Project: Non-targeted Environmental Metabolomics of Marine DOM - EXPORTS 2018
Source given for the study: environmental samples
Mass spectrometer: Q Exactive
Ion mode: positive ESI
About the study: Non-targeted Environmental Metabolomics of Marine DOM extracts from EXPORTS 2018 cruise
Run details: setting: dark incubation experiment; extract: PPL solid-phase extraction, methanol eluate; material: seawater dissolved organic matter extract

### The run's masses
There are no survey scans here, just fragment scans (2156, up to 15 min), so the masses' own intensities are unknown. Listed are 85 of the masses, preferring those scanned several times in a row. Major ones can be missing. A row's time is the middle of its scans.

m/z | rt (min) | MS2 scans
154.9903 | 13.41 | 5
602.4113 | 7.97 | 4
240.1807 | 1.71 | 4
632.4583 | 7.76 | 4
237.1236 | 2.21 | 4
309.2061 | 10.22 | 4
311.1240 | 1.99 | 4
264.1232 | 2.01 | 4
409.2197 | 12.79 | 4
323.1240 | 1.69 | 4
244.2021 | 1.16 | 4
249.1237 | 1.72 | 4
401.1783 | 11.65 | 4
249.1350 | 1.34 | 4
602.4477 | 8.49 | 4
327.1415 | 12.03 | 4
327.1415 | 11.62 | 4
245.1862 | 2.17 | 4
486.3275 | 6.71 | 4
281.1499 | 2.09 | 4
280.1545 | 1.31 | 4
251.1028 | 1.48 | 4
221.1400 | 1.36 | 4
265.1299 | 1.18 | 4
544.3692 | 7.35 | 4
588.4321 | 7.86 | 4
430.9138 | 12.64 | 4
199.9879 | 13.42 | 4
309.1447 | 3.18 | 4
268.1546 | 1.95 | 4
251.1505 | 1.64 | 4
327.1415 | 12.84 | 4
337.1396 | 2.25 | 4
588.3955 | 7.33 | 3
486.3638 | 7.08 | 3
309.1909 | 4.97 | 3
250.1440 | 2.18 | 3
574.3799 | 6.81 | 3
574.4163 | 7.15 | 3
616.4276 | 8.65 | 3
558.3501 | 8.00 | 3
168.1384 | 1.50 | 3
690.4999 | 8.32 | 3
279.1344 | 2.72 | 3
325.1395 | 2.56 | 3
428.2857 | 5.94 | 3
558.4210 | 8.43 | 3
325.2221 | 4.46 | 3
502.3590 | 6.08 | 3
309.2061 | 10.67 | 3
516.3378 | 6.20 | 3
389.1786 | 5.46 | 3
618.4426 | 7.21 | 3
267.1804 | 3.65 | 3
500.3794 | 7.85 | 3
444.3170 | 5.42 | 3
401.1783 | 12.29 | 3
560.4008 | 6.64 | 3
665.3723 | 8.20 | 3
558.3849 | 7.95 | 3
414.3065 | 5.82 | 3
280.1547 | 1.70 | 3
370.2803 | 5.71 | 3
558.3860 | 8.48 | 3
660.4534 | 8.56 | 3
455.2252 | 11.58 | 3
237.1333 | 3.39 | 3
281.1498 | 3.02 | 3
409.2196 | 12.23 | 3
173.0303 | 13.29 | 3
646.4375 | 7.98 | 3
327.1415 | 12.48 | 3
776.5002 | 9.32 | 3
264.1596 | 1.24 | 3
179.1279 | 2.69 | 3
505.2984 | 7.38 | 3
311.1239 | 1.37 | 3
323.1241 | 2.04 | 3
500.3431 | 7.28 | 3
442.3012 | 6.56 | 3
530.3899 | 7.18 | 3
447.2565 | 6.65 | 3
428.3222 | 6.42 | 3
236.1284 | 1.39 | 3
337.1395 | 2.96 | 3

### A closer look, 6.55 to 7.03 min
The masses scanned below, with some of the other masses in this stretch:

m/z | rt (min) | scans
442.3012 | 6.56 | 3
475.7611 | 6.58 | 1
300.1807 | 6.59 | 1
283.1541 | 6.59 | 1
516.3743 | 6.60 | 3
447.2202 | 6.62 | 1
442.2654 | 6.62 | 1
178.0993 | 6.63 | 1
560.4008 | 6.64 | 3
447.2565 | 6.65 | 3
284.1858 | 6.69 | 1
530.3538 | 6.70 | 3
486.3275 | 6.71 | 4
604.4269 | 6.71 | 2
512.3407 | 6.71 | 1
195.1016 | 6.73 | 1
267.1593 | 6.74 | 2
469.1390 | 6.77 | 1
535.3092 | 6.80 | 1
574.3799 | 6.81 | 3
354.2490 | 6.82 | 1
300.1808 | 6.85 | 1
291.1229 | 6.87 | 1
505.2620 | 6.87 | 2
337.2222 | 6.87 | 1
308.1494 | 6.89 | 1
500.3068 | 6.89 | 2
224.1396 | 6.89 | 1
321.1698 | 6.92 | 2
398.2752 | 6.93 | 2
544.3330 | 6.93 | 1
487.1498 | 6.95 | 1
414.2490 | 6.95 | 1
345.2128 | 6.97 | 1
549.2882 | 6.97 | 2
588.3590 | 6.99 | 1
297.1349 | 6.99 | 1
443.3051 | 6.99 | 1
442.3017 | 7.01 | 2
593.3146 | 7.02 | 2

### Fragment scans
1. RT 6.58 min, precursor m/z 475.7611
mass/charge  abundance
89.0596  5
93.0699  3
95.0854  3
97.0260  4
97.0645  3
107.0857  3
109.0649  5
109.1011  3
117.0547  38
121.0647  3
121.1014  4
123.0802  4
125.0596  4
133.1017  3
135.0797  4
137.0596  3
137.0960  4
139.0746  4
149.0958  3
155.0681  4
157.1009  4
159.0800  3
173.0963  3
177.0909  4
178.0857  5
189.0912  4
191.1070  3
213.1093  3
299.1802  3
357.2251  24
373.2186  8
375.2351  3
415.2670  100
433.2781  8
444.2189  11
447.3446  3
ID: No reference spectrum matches. Formula: undetermined. Small ions: 117.0547 C5H9O3+, 109.0649 C7H9O+, 89.0596 C4H9O2+.

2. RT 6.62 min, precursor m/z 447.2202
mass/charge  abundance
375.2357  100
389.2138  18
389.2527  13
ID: Likely formula C19H36O10 ([M+Na]+, ion C19H36NaO10+). Another ion of the same compound would help confirm this. Estimated probability 0.84.

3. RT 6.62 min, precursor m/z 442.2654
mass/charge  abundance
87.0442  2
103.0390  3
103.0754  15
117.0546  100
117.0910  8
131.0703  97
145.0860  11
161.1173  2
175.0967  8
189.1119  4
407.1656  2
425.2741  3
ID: Elutes with scan 2, and together they fit one molecule, C19H36O10, as [M+Na]+ there and [M+NH4]+ here. That would make the ion C19H40NO10+.

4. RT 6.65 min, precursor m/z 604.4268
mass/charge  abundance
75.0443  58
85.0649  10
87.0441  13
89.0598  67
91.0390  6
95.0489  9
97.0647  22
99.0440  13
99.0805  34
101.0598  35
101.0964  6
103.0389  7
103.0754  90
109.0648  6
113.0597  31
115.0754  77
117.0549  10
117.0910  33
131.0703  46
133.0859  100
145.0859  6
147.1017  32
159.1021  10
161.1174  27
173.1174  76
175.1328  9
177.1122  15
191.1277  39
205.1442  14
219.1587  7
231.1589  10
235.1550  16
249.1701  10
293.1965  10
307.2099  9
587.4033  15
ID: Likely formula C28H58O12 ([M+NH4]+, ion C28H62NO12+). Estimated probability 0.87. Likely class: Organooxygen compounds.

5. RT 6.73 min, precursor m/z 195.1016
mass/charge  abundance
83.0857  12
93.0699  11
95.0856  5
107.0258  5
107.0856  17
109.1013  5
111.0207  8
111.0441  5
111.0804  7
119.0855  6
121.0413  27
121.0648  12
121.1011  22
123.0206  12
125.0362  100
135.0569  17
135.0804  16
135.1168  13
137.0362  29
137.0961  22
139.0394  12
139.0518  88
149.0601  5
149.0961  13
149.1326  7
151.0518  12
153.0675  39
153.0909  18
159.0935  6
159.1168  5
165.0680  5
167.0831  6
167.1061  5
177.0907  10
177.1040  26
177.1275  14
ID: Likely formula C11H14O3 ([M+H]+, ion C11H15O3+).

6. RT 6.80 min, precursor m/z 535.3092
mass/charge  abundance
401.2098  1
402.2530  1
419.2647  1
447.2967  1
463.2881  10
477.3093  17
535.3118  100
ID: Ion formula C24H48NaO11+; adduct and structure open. Another ion of the same compound would help confirm this.

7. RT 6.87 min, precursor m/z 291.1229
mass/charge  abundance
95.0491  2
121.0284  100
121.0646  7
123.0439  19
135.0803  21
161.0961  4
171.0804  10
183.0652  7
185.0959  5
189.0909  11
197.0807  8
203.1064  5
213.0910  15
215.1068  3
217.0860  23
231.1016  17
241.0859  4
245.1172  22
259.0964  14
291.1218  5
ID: Ion formula C16H19O5+; adduct and structure open. Estimated probability 0.99.

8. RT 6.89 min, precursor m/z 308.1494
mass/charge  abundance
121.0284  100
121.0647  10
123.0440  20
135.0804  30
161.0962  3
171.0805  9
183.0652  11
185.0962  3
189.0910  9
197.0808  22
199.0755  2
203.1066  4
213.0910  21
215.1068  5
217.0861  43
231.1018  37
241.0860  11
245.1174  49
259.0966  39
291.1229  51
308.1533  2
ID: Likely formula C16H18O5 ([M+NH4]+, ion C16H22NO5+). Estimated probability 0.99.

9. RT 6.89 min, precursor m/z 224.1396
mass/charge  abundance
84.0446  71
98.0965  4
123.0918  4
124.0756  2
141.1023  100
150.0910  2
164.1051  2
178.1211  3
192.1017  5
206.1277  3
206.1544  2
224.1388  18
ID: Tentative composition C11H18N3O2+. Estimated probability 0.81.

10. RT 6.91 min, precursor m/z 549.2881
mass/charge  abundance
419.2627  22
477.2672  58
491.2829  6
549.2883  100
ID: Likely formula C24H46O12 ([M+Na]+, ion C24H46NaO12+). Another ion of the same compound would help confirm this. Estimated probability 0.92.

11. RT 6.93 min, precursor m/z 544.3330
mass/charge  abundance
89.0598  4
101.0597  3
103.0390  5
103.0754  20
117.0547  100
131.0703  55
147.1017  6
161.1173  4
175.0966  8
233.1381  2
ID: Appears at about the same time as scan 10, and the two masses fit one molecule, C24H46O12, as [M+Na]+ there and [M+NH4]+ here. That would make the ion C24H50NO12+.

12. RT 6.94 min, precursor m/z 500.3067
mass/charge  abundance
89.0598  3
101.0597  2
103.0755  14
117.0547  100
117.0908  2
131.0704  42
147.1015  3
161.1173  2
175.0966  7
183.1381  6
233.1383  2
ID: Likely formula C22H42O11 ([M+NH4]+, ion C22H46NO11+). Estimated probability 0.98.

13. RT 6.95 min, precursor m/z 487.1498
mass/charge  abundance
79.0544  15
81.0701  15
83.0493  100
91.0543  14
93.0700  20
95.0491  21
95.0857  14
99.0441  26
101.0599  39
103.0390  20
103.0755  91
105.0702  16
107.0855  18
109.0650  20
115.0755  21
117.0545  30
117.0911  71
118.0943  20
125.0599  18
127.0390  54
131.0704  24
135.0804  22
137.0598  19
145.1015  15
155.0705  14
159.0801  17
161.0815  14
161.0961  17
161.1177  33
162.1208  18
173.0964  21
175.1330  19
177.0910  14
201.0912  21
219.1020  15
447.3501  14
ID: Tentatively Bexagliflozin, OCC1OC(c2ccc(Cl)c(Cc3ccc(OCCOC4CC4)cc3)c2)C(O)C(O)C1O (C24H29ClO7, [M+Na]+). Estimated probability 0.57. Likely class: Benzene and substituted derivatives.
Chance of each structure for C24H29ClO7 [M+Na]+:
Bexagliflozin, OCC1OC(c2ccc(Cl)c(Cc3ccc(OCCOC4CC4)cc3)c2)C(O)C(O)C1O (57%)
none of these (43%)

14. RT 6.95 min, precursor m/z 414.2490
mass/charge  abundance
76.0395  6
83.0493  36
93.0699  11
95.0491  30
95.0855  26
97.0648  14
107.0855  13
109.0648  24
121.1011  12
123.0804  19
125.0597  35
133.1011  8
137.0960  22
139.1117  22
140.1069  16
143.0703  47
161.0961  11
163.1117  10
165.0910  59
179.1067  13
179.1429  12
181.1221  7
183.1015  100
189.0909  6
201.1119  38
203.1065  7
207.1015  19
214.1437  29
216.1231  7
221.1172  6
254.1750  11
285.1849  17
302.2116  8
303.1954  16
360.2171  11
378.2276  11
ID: Likely formula C21H35NO7 ([M+H]+, ion C21H36NO7+). Estimated probability 0.90.

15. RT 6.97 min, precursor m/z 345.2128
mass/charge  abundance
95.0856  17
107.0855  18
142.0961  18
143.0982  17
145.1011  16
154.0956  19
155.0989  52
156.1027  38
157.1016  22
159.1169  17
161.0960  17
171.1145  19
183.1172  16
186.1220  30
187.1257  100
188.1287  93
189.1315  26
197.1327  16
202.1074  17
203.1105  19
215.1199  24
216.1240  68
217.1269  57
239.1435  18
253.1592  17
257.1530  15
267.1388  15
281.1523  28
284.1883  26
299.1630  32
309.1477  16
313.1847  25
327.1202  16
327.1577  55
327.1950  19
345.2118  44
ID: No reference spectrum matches. Formula: undetermined. Small ions: 145.1011 C11H13+, 107.0855 C8H11+, 95.0856 C7H11+.

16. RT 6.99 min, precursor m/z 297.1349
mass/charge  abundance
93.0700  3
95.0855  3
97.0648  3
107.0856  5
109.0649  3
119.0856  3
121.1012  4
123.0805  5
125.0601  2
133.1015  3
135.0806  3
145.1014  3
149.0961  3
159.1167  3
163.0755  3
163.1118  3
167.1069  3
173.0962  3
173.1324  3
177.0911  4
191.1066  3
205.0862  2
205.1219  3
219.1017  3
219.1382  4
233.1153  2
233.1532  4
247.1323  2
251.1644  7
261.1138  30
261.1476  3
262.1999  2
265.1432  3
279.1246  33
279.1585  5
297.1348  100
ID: Ion C16H17N4O2+; neutral C16H16N4O2, RDBE 11; structure open.

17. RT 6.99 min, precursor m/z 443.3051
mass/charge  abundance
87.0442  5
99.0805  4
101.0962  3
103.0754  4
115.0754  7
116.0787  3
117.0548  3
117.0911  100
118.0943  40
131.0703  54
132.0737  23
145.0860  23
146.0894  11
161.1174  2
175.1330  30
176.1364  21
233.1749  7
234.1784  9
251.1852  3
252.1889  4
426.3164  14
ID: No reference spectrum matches. Formula: undetermined. Small ions: 145.0860 C7H13O3+, 131.0703 C6H11O3+, 117.0911 C6H13O2+, 115.0754 C6H11O2+.

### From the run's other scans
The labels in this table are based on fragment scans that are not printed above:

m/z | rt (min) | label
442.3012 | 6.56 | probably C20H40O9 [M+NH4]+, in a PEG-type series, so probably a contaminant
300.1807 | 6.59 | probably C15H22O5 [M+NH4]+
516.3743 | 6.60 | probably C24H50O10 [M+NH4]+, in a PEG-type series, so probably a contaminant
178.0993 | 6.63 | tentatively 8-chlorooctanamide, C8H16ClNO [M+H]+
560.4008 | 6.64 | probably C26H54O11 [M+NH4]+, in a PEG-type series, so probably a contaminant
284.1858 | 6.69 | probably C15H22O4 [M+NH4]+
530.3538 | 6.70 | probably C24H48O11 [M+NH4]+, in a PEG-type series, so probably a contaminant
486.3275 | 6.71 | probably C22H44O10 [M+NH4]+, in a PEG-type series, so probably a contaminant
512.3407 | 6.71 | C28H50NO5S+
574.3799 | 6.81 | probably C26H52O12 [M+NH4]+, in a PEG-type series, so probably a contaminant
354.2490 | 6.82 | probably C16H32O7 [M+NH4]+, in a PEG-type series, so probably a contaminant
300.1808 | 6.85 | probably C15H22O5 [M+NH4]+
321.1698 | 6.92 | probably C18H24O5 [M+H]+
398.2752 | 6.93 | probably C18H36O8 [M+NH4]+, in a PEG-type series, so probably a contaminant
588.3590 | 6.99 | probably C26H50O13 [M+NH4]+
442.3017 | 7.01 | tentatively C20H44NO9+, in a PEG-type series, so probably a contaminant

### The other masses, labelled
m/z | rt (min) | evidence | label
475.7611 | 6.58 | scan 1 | unassigned
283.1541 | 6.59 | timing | probably [M+H]+ of the molecule that gives 300.1807 (C15H22O5)
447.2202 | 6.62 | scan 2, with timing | probably [M+Na]+ of the molecule that gives 442.2654 (C19H36O10)
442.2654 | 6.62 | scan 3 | probably C19H36O10 [M+NH4]+
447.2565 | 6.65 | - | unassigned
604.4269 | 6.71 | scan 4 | probably C28H58O12 [M+NH4]+, in a PEG-type series, so probably a contaminant
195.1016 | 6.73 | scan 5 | probably C11H14O3 [M+H]+
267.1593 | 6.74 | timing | probably [M+H]+ of the molecule that gives 284.1858 (C15H22O4)
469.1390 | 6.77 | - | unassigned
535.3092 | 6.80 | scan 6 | probably C24H48NaO11+
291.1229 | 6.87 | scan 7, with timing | probably [M+H]+ of the molecule that gives 308.1494 (C16H18O5)
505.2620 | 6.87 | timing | probably [M+Na]+ of the molecule that gives 500.3068 (C22H42O11)
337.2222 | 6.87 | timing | probably [M+H]+ of the molecule that gives 354.2490 (C16H32O7), in a PEG-type series, so probably a contaminant
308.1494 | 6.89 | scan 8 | probably C16H18O5 [M+NH4]+
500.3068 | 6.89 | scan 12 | probably C22H42O11 [M+NH4]+
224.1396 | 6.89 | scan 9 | tentatively C11H18N3O2+
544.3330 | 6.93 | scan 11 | probably C24H46O12 [M+NH4]+
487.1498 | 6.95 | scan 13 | tentatively Bexagliflozin, C24H29ClO7 [M+Na]+
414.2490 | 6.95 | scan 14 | probably C21H35NO7 [M+H]+
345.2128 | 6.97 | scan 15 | unassigned
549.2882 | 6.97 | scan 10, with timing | probably [M+Na]+ of the molecule that gives 544.3330 (C24H46O12)
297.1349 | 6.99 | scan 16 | C16H17N4O2+
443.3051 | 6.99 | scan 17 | unassigned
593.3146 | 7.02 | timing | probably [M+Na]+ of the molecule that gives 588.3590 (C26H50O13)

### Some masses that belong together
- At 6.59 min, 2 masses probably come from one molecule, C15H22O5: 300.1807 [M+NH4]+ and 283.1541 [M+H]+.
- At 6.62 min, 2 masses probably come from one molecule, C19H36O10: 442.2654 [M+NH4]+ and 447.2202 [M+Na]+.
- At 6.69 min, 2 masses probably come from one molecule, C15H22O4: 284.1858 [M+NH4]+ and 267.1593 [M+H]+.
- At 6.82 min, 2 masses probably come from one molecule, C16H32O7, in a PEG-type series, so probably a contaminant: 354.2490 [M+NH4]+ and 337.2222 [M+H]+.
- At 6.89 min, 2 masses probably come from one molecule, C16H18O5: 308.1494 [M+NH4]+ and 291.1229 [M+H]+.
- At 6.89 min, 2 masses probably come from one molecule, C22H42O11: 500.3068 [M+NH4]+ and 505.2620 [M+Na]+.
- At 6.93 min, 2 masses probably come from one molecule, C24H46O12: 544.3330 [M+NH4]+ and 549.2882 [M+Na]+.
- At 6.99 min, 2 masses probably come from one molecule, C26H50O13: 588.3590 [M+NH4]+ and 593.3146 [M+Na]+.